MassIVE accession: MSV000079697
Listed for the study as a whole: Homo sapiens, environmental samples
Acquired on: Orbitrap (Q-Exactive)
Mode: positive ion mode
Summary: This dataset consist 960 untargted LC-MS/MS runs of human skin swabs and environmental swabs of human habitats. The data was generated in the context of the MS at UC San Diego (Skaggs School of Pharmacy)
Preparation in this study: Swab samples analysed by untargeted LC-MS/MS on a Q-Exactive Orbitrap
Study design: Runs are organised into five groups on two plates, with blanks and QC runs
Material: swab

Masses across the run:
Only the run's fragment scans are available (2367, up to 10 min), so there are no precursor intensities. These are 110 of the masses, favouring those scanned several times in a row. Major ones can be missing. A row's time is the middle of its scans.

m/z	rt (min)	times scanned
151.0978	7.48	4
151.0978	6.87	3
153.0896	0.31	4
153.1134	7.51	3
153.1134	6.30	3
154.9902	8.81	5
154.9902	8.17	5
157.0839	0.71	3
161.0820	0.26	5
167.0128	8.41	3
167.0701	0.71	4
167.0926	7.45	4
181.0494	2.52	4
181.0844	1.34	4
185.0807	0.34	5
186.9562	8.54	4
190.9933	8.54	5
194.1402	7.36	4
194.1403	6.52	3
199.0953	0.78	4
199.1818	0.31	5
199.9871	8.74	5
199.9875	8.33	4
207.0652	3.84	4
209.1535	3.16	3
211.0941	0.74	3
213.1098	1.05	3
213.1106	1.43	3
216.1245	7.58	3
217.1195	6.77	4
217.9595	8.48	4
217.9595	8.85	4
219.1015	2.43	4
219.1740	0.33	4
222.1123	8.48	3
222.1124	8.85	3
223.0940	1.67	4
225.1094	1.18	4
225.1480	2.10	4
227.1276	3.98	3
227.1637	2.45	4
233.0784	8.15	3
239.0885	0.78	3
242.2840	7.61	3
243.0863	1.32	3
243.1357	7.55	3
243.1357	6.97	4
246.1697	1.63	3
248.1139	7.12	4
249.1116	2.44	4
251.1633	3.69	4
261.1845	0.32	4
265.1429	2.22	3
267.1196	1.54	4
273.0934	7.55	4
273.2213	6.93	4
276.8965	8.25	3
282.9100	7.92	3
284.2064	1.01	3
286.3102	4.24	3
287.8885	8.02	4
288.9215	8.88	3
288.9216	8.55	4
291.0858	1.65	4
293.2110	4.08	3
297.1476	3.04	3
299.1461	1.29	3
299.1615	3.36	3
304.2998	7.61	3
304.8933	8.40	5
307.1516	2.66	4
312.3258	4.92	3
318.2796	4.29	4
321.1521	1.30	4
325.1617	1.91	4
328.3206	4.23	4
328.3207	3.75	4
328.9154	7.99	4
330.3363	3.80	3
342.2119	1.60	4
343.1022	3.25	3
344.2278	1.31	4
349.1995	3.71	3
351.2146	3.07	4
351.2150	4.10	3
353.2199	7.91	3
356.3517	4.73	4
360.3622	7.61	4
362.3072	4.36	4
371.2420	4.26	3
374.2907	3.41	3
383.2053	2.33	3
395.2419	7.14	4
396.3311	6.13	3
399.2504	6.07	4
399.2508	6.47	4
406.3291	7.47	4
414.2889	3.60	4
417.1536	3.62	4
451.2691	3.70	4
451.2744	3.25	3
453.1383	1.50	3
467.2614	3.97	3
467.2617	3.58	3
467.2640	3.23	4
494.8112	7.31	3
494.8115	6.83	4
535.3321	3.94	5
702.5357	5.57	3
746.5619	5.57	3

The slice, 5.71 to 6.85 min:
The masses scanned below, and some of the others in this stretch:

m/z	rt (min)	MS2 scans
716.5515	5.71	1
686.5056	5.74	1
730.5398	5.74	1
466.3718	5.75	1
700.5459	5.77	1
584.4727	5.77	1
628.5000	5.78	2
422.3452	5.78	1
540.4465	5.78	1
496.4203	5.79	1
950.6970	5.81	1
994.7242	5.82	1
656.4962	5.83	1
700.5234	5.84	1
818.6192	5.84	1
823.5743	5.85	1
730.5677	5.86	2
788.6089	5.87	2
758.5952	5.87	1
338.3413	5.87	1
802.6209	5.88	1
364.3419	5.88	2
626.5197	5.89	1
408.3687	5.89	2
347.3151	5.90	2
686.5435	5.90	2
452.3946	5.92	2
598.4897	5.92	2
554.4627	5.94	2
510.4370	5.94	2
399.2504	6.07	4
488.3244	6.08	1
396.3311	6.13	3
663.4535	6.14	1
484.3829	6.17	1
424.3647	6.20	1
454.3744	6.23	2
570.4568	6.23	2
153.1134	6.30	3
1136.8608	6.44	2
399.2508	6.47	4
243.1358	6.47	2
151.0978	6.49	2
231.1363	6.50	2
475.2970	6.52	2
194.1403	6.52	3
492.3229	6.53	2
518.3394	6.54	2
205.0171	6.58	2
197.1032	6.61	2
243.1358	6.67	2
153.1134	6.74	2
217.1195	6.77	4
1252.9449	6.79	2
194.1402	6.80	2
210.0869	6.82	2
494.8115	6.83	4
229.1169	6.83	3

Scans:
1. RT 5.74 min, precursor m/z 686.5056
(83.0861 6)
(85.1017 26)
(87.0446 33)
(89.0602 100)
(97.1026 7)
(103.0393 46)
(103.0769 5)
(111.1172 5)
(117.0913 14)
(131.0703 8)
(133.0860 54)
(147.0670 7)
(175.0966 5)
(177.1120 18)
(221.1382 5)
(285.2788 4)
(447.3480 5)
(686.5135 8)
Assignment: C34H72NO12+; most likely C34H68O12 as [M+NH4]+. No structure assigned. Class: Carboxylic acids and derivatives.
Possible structures for C34H68O12 [M+NH4]+ (probability):
  CCCCCCCCCCCCCCOCCOCCOCCOCCOCCOCCOCCOCCOCCOCC(=O)O, p=0.43
  something else, p=0.57
Peaks:
  83.0861 C6H11+
  85.1017 C6H13+
  87.0446 C4H7O2+
  89.0602 C4H9O2+
  103.0393 C4H7O3+
  111.1172 C8H15+
  117.0913 C6H13O2+
  131.0703 C6H11O3+
  133.0860 C6H13O3+
  175.0966 C8H15O4+
  177.1120 C8H17O4+
  221.1382 C10H21O5+
  285.2788 C18H37O2+
  686.5135 precursor

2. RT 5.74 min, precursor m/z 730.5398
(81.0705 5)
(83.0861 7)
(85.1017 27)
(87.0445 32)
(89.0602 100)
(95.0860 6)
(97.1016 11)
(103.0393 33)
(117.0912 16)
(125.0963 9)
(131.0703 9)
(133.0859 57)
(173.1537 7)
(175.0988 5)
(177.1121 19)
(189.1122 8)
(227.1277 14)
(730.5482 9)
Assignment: Low-mass fragments fit 173.1537 C10H21O2+, 133.0859 C6H13O3+, 131.0703 C6H11O3+, 125.0963 C8H13O+, 117.0912 C6H13O2+, 103.0393 C4H7O3+, 97.1016 C7H13+, 95.0860 C7H11+, 89.0602 C4H9O2+, 87.0445 C4H7O2+, 85.1017 C6H13+, 83.0861 C6H11+, 81.0705 C6H9+. Ranked ion formulas (unconfirmed): C40H77NO8P+, score 0.10.

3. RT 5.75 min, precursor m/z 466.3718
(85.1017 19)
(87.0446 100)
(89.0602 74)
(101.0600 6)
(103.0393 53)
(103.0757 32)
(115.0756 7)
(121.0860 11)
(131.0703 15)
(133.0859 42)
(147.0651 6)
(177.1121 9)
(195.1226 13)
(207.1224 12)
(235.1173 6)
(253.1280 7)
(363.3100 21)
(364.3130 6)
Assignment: Best ion formula, uncertain: C24H52NO7+.
Possible structures for C24H48O7 [M+NH4]+ (probability):
  CCCCCCCCCCCCCCOCCOCCOCCOCCOCC(=O)O, p=0.31
  something else, p=0.69
Peaks:
  85.1017 C6H13+
  87.0446 C4H7O2+
  101.0600 C5H9O2+
  103.0393 C4H7O3+
  103.0757 C5H11O2+
  115.0756 C6H11O2+
  121.0860 C5H13O3+
  131.0703 C6H11O3+
  147.0651 C6H11O4+
  195.1226 C8H19O5+
  207.1224 C9H19O5+
  235.1173 C10H19O6+
  253.1280 C10H21O7+
  363.3100 C20H43O5+

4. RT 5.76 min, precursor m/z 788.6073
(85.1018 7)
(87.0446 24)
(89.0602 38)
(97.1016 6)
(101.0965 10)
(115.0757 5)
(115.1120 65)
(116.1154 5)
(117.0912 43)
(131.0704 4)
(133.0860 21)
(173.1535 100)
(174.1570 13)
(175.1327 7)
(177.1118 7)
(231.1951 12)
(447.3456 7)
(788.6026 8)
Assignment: C40H86NO13+; most likely C40H82O13 as [M+NH4]+. No structure assigned. A better scan would help confirm this.
Possible structures for C40H82O13 [M+NH4]+ (probability):
  CCCCCCCCCCCCCCCCOCCOCCOCCOCCOCCOCCOCCOCCOCCOCCOCCOCCO, p=0.31
  CCCCCCCCC(CCCCCC)COCCOCCOCCOCCOCCOCCOCCOCCOCCOCCOCCOCCO, p=0.04
  CCCCCCCCCCCCC(CC)COCCOCCOCCOCCOCCOCCOCCOCCOCCOCCOCCOCCO, p=0.03
  something else, p=0.62
Peaks:
  85.1018 C6H13+
  87.0446 C4H7O2+
  89.0602 C4H9O2+
  97.1016 C7H13+
  101.0965 C6H13O+
  115.0757 C6H11O2+
  115.1120 C7H15O+
  117.0912 C6H13O2+
  131.0704 C6H11O3+
  133.0860 C6H13O3+
  173.1535 C10H21O2+
  175.1327 C9H19O3+
  177.1118 C8H17O4+
  231.1951 C13H27O3+
  788.6026 precursor

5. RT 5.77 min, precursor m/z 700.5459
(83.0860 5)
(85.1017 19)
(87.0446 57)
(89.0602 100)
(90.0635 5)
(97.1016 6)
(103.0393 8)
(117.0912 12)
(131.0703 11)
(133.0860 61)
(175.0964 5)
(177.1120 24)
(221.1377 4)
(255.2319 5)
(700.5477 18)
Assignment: Low-mass fragments fit 133.0860 C6H13O3+, 131.0703 C6H11O3+, 117.0912 C6H13O2+, 103.0393 C4H7O3+, 97.1016 C7H13+, 89.0602 C4H9O2+, 87.0446 C4H7O2+, 85.1017 C6H13+. Ranked ion formulas (unconfirmed): C38H74N3O8+, score 0.09.

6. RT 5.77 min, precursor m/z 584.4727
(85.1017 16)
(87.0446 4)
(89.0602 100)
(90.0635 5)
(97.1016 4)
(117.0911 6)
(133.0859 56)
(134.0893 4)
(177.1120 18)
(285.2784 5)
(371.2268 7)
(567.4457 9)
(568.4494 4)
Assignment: Tentatively CCCCCCCCOCCOCCOCCOCCOCCOCCOCCOCCOCCCCCC or a related isomer (C30H62O9, [M+NH4]+). Class: Organooxygen compounds. A better scan would help confirm this.
Peaks:
  85.1017 C6H13+
  87.0446 C4H7O2+
  89.0602 C4H9O2+
  97.1016 C7H13+
  117.0911 C6H13O2+
  133.0859 C6H13O3+
  177.1120 C8H17O4+
  285.2784 C18H37O2+
  371.2268 C16H35O9+
  567.4457 C30H63O9+ (loss of NH3)

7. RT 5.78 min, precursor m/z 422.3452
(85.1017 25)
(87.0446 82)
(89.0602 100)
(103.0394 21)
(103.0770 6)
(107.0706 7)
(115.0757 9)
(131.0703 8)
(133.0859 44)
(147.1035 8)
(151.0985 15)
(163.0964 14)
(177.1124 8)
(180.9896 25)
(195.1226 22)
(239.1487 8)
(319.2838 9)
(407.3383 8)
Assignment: C22H48NO6+; most likely C22H44O6 as [M+NH4]+. No structure assigned. A better scan would help confirm this.
Peaks:
  85.1017 C6H13+
  87.0446 C4H7O2+
  103.0394 C4H7O3+
  107.0706 C4H11O3+
  115.0757 C6H11O2+
  131.0703 C6H11O3+
  151.0985 C9H13NO+•
  163.0964 C7H15O4+
  195.1226 C8H19O5+
  239.1487 C10H23O6+
  319.2838 C18H39O4+

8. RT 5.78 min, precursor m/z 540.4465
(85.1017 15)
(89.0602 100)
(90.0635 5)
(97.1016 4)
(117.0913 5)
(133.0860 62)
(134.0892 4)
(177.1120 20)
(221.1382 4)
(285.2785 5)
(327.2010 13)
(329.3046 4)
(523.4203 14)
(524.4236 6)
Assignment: Tentatively CCCCCCCCCCCCCCOCCOCCOCCOCCOCCOCCOCCO or a related isomer (C28H58O8, [M+NH4]+). Class: Organooxygen compounds.
Peaks:
  85.1017 C6H13+
  97.1016 C7H13+
  117.0913 C6H13O2+
  285.2785 C18H37O2+
  327.2010 C14H31O8+
  523.4203 C28H59O8+ (loss of NH3)

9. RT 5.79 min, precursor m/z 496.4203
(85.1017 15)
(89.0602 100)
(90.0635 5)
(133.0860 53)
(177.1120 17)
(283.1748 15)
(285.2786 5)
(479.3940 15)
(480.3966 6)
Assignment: C26H58NO7+; most likely C26H54O7 as [M+NH4]+. No structure assigned.
Peaks:
  85.1017 C6H13+
  283.1748 C12H27O7+
  479.3940 C26H55O7+ (loss of NH3)

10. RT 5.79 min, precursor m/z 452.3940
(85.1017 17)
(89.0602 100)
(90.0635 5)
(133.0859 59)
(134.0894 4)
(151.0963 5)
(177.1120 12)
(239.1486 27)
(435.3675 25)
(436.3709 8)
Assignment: Tentatively CCCCCCCCCCCCCCOCCOCCOCCOCCOCCO or a related isomer (C24H50O6, [M+NH4]+). Class: Organooxygen compounds.
Peaks:
  85.1017 C6H13+
  151.0963 C6H15O4+
  239.1486 C10H23O6+
  435.3675 C24H51O6+ (loss of NH3)

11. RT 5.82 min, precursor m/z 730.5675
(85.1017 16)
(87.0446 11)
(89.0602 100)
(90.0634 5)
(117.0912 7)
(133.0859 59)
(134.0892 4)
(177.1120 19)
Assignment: Tentatively CCCCCCCCCCCCCCCOCCOCCOCCOCCOCCOCCOCCOCCOCCOCCOCCO or a related isomer (C37H76O12, [M+NH4]+).
Possible structures for C37H76O12 [M+NH4]+ (probability):
  CCCCCCCCCCCCCCCOCCOCCOCCOCCOCCOCCOCCOCCOCCOCCOCCO, p=0.41
  something else, p=0.59
Peaks:
  85.1017 C6H13+
  87.0446 C4H7O2+
  89.0602 C4H9O2+
  117.0912 C6H13O2+
  133.0859 C6H13O3+
  177.1120 C8H17O4+

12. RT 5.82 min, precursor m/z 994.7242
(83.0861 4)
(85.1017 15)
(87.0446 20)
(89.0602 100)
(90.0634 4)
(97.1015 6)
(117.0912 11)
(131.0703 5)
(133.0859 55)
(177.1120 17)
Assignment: C49H104NO18+; most likely C49H100O18 as [M+NH4]+. No structure assigned.
Possible structures for C49H100O18 [M+NH4]+ (probability):
  CCCCCCCCCCCCCCCOCCOCCOCCOCCOCCOCCOCCOCCOCCOCCOCCOCCOCCOCCOCCOCCOCCO, p=0.44
  something else, p=0.56
Peaks:
  83.0861 C6H11+
  85.1017 C6H13+
  87.0446 C4H7O2+
  89.0602 C4H9O2+
  97.1015 C7H13+
  117.0912 C6H13O2+
  131.0703 C6H11O3+
  133.0859 C6H13O3+
  177.1120 C8H17O4+

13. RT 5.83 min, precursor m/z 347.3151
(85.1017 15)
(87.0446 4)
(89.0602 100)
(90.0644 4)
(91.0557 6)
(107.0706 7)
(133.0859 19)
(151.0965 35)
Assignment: Likely 2-[2-(2-tetradecoxyethoxy)ethoxy]ethanol, CCCCCCCCCCCCCCOCCOCCOCCO or a close isomer (C20H42O4, [M+H]+). Class: Organooxygen compounds.
Peaks:
  85.1017 C6H13+
  87.0446 C4H7O2+
  107.0706 C4H11O3+
  151.0965 C6H15O4+

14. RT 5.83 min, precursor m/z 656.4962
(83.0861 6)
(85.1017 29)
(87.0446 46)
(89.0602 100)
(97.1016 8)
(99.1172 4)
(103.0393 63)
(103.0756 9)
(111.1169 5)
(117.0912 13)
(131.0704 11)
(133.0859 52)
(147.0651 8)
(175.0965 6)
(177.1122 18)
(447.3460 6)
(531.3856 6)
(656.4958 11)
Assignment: Tentatively CCCCCCCCCCCCCCCOCCOCCOCCOCCOCCOCCOCCOCCOCC(=O)O or a related isomer (C33H66O11, [M+NH4]+). Class: Carboxylic acids and derivatives.
Possible structures for C33H66O11 [M+NH4]+ (probability):
  CCCCCCCCCCCCCCCOCCOCCOCCOCCOCCOCCOCCOCCOCC(=O)O, p=0.35
  something else, p=0.65
Peaks:
  83.0861 C6H11+
  85.1017 C6H13+
  87.0446 C4H7O2+
  89.0602 C4H9O2+
  97.1016 C7H13+
  99.1172 C7H15+
  103.0393 C4H7O3+
  103.0756 C5H11O2+
  111.1169 C8H15+
  117.0912 C6H13O2+
  131.0704 C6H11O3+
  133.0859 C6H13O3+
  147.0651 C6H11O4+
  175.0965 C8H15O4+
  177.1122 C8H17O4+
  656.4958 precursor

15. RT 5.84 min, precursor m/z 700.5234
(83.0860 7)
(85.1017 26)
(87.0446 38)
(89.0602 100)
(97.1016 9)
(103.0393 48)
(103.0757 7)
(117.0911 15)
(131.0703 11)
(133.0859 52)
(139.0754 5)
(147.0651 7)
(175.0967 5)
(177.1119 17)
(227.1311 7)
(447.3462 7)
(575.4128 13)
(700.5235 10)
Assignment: Low-mass fragments fit 133.0859 C6H13O3+, 131.0703 C6H11O3+, 117.0911 C6H13O2+, 103.0757 C5H11O2+, 103.0393 C4H7O3+, 97.1016 C7H13+, 89.0602 C4H9O2+, 87.0446 C4H7O2+, 85.1017 C6H13+, 83.0860 C6H11+.

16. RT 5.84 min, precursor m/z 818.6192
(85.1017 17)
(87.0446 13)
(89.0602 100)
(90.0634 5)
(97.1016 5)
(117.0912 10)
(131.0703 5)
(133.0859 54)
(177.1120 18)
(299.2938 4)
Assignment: Tentatively CCCCCCCCCCCCCCCOCCOCCOCCOCCOCCOCCOCCOCCOCCOCCOCCOCCOCCO or a related isomer (C41H84O14, [M+NH4]+).
Peaks:
  85.1017 C6H13+
  87.0446 C4H7O2+
  89.0602 C4H9O2+
  97.1016 C7H13+
  117.0912 C6H13O2+
  131.0703 C6H11O3+
  133.0859 C6H13O3+
  177.1120 C8H17O4+
  299.2938 C19H39O2+

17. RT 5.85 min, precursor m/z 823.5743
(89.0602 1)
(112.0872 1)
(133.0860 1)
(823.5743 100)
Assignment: Elutes with scan 16, and the two masses fit one molecule, C41H84O14, as [M+NH4]+ there and [M+Na]+ here. So this ion is probably C41H84NaO14+.
Peaks:
  89.0602 C4H9O2+
  133.0860 C6H13O3+
  823.5743 precursor

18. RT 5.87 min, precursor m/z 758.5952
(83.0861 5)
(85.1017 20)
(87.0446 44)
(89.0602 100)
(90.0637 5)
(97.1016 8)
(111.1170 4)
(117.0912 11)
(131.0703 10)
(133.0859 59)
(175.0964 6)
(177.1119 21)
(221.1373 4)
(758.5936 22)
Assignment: C39H84NO12+; most likely C39H80O12 as [M+NH4]+. No structure assigned. Class: Organooxygen compounds.
Possible structures for C39H80O12 [M+NH4]+ (probability):
  CCCCCCCCCCCCOCC(C)OCC(C)OCC(C)OCC(C)OCC(C)OCCOCCOCCOCCOCCOCCO, p=0.08
  CCCCCCCCCCCCCCCCCOCCOCCOCCOCCOCCOCCOCCOCCOCCOCCOCCO, p=0.04
  something else, p=0.88
Peaks:
  83.0861 C6H11+
  85.1017 C6H13+
  87.0446 C4H7O2+
  89.0602 C4H9O2+
  97.1016 C7H13+
  111.1170 C8H15+
  117.0912 C6H13O2+
  131.0703 C6H11O3+
  133.0859 C6H13O3+
  175.0964 C8H15O4+
  177.1119 C8H17O4+
  758.5936 precursor

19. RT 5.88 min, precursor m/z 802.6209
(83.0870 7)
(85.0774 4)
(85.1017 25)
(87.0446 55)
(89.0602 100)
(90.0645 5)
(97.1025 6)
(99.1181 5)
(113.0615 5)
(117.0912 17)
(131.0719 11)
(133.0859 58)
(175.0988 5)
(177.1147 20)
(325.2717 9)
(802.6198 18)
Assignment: Composition C41H88NO13+; not identified further. Class: Organooxygen compounds.
Peaks:
  85.1017 C6H13+
  87.0446 C4H7O2+
  89.0602 C4H9O2+
  117.0912 C6H13O2+
  133.0859 C6H13O3+
  177.1147 C11H15NO+•
  802.6198 precursor

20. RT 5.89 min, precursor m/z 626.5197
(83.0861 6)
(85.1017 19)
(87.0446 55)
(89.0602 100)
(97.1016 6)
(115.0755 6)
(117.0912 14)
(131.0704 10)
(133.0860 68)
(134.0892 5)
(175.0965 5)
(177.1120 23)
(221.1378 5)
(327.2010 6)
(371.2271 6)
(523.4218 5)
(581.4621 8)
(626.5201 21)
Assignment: C33H72NO9+; most likely C33H68O9 as [M+NH4]+. No structure assigned.
Possible structures for C33H68O9 [M+NH4]+ (probability):
  CCCCCCCCCCCCCCCCCOCCOCCOCCOCCOCCOCCOCCOCCO, p=0.44
  CCCCCCCCCCCCCCCOCCOCCOCCOCCOCCOCCOCCOCCOCC, p=0.03
  something else, p=0.53
Peaks:
  83.0861 C6H11+
  85.1017 C6H13+
  87.0446 C4H7O2+
  97.1016 C7H13+
  115.0755 C6H11O2+
  117.0912 C6H13O2+
  131.0704 C6H11O3+
  175.0965 C8H15O4+
  327.2010 C14H31O8+
  371.2271 C16H35O9+
  523.4218 C28H59O8+
  581.4621 C31H65O9+ (loss of C2H7N)
  626.5201 precursor

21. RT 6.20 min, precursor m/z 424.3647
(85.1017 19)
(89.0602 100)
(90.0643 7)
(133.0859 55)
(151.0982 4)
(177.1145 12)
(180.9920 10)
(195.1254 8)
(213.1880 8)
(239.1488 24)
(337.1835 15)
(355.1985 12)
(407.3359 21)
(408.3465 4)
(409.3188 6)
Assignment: [M+NH4]+ of C22H46O6: Laureth-5, CCCCCCCCCCCCOCCOCCOCCOCCOCCO, or an isomer much like it. Class: Organooxygen compounds.
Possible structures for C22H46O6 [M+NH4]+ (probability):
  Laureth-5, CCCCCCCCCCCCOCCOCCOCCOCCOCCO, p=0.39
  something else, p=0.61
Peaks:
  85.1017 C6H13+
  239.1488 C10H23O6+
  407.3359 C22H47O6+ (loss of NH3)

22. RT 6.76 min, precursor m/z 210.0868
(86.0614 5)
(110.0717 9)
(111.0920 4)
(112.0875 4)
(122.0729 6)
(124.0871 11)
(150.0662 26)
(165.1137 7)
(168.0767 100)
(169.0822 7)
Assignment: Best ion formula, uncertain: C9H12N3O3+.
Peaks:
  110.0717 C5H8N3+
  111.0920 C6H11N2+ (loss of C3HNO3)
  112.0875 C5H10N3+ (loss of C4H2O3)
  124.0871 C6H10N3+ (loss of C3H2O3)
  150.0662 C7H8N3O+ (loss of C2H4O2)
  168.0767 C7H10N3O2+ (loss of C2H2O)

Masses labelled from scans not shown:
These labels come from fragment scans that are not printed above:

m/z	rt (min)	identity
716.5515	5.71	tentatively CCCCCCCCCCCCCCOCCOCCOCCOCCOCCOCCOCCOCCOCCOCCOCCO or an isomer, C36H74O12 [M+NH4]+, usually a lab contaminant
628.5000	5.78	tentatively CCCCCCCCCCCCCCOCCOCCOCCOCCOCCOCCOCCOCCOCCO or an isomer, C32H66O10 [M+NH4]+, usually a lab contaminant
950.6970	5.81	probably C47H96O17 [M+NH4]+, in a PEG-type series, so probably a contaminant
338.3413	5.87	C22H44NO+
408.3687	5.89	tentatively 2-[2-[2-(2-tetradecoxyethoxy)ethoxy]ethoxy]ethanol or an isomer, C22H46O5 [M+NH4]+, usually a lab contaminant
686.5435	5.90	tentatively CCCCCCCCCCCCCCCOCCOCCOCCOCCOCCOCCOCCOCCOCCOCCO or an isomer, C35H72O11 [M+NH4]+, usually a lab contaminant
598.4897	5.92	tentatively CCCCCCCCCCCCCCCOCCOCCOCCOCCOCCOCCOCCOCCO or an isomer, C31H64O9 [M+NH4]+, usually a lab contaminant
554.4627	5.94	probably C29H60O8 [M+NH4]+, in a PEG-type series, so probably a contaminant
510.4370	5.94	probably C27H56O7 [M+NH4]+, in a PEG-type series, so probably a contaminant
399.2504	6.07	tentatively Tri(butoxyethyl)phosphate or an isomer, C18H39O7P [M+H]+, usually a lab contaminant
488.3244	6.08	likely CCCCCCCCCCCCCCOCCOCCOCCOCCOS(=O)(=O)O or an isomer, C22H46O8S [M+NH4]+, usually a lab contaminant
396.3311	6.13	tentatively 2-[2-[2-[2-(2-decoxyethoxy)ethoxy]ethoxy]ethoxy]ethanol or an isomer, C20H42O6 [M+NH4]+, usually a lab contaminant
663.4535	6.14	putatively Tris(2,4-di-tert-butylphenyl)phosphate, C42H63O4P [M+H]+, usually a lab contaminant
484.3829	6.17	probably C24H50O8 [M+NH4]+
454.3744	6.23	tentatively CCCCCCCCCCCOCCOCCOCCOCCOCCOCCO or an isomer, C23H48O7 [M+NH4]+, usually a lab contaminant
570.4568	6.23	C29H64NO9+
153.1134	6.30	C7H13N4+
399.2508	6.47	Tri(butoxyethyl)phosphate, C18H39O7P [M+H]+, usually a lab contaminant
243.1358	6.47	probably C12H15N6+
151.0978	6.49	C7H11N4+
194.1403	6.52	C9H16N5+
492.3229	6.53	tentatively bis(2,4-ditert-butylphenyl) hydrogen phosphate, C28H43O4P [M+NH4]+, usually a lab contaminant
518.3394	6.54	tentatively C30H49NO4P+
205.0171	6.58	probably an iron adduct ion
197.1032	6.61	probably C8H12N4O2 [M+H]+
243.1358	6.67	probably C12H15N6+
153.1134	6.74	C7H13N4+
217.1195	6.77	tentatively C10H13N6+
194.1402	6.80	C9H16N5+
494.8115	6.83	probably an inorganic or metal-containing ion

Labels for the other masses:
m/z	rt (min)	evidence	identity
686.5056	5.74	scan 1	probably C34H68O12 [M+NH4]+
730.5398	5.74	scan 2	unknown
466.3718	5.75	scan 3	tentatively C24H52NO7+
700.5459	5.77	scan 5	unknown
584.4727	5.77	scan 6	tentatively CCCCCCCCOCCOCCOCCOCCOCCOCCOCCOCCOCCCCCC or an isomer, C30H62O9 [M+NH4]+, usually a lab contaminant
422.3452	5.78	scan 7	probably C22H44O6 [M+NH4]+
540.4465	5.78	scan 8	tentatively CCCCCCCCCCCCCCOCCOCCOCCOCCOCCOCCOCCO or an isomer, C28H58O8 [M+NH4]+, usually a lab contaminant
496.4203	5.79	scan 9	probably C26H54O7 [M+NH4]+, in a PEG-type series, so probably a contaminant
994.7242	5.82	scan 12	probably C49H100O18 [M+NH4]+, in a PEG-type series, so probably a contaminant
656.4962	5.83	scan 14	tentatively CCCCCCCCCCCCCCCOCCOCCOCCOCCOCCOCCOCCOCCOCC(=O)O or an isomer, C33H66O11 [M+NH4]+, usually a lab contaminant
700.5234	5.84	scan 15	unknown
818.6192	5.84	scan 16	tentatively CCCCCCCCCCCCCCCOCCOCCOCCOCCOCCOCCOCCOCCOCCOCCOCCOCCOCCO or an isomer, C41H84O14 [M+NH4]+, usually a lab contaminant
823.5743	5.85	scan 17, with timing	probably [M+Na]+ of the molecule that gives 818.6192 (C41H84O14), usually a lab contaminant
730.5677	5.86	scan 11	tentatively CCCCCCCCCCCCCCCOCCOCCOCCOCCOCCOCCOCCOCCOCCOCCOCCO or an isomer, C37H76O12 [M+NH4]+, usually a lab contaminant
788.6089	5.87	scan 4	probably C40H82O13 [M+NH4]+
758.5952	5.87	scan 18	probably C39H80O12 [M+NH4]+
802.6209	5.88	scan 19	C41H88NO13+
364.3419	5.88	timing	probably [M+NH4]+ of the molecule that gives 347.3151 (likely 2-[2-(2-tetradecoxyethoxy)ethoxy]ethanol or an isomer), usually a lab contaminant
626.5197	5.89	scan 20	probably C33H68O9 [M+NH4]+
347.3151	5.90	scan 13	likely 2-[2-(2-tetradecoxyethoxy)ethoxy]ethanol or an isomer, C20H42O4 [M+H]+, usually a lab contaminant
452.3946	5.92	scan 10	tentatively CCCCCCCCCCCCCCOCCOCCOCCOCCOCCO or an isomer, C24H50O6 [M+NH4]+, usually a lab contaminant
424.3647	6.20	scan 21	Laureth-5 or an isomer, C22H46O6 [M+NH4]+, usually a lab contaminant
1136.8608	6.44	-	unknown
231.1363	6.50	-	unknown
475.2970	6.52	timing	probably [M+H]+ of the molecule that gives 492.3229 (C28H43O4P), usually a lab contaminant
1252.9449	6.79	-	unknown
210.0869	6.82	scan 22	tentatively C9H12N3O3+
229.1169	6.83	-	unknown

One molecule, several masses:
- At 5.84 min, 2 masses probably come from one molecule, tentatively CCCCCCCCCCCCCCCOCCOCCOCCOCCOCCOCCOCCOCCOCCOCCOCCOCCOCCO or an isomer (C41H84O14), usually a lab contaminant: 818.6192 [M+NH4]+ and 823.5743 [M+Na]+.
- At 5.90 min, 2 masses probably come from one molecule, likely 2-[2-(2-tetradecoxyethoxy)ethoxy]ethanol or an isomer (C20H42O4), usually a lab contaminant: 347.3151 [M+H]+ and 364.3419 [M+NH4]+.
- At 6.53 min, 2 masses probably come from one molecule, tentatively bis(2,4-ditert-butylphenyl) hydrogen phosphate (C28H43O4P), usually a lab contaminant: 492.3229 [M+NH4]+ and 475.2970 [M+H]+.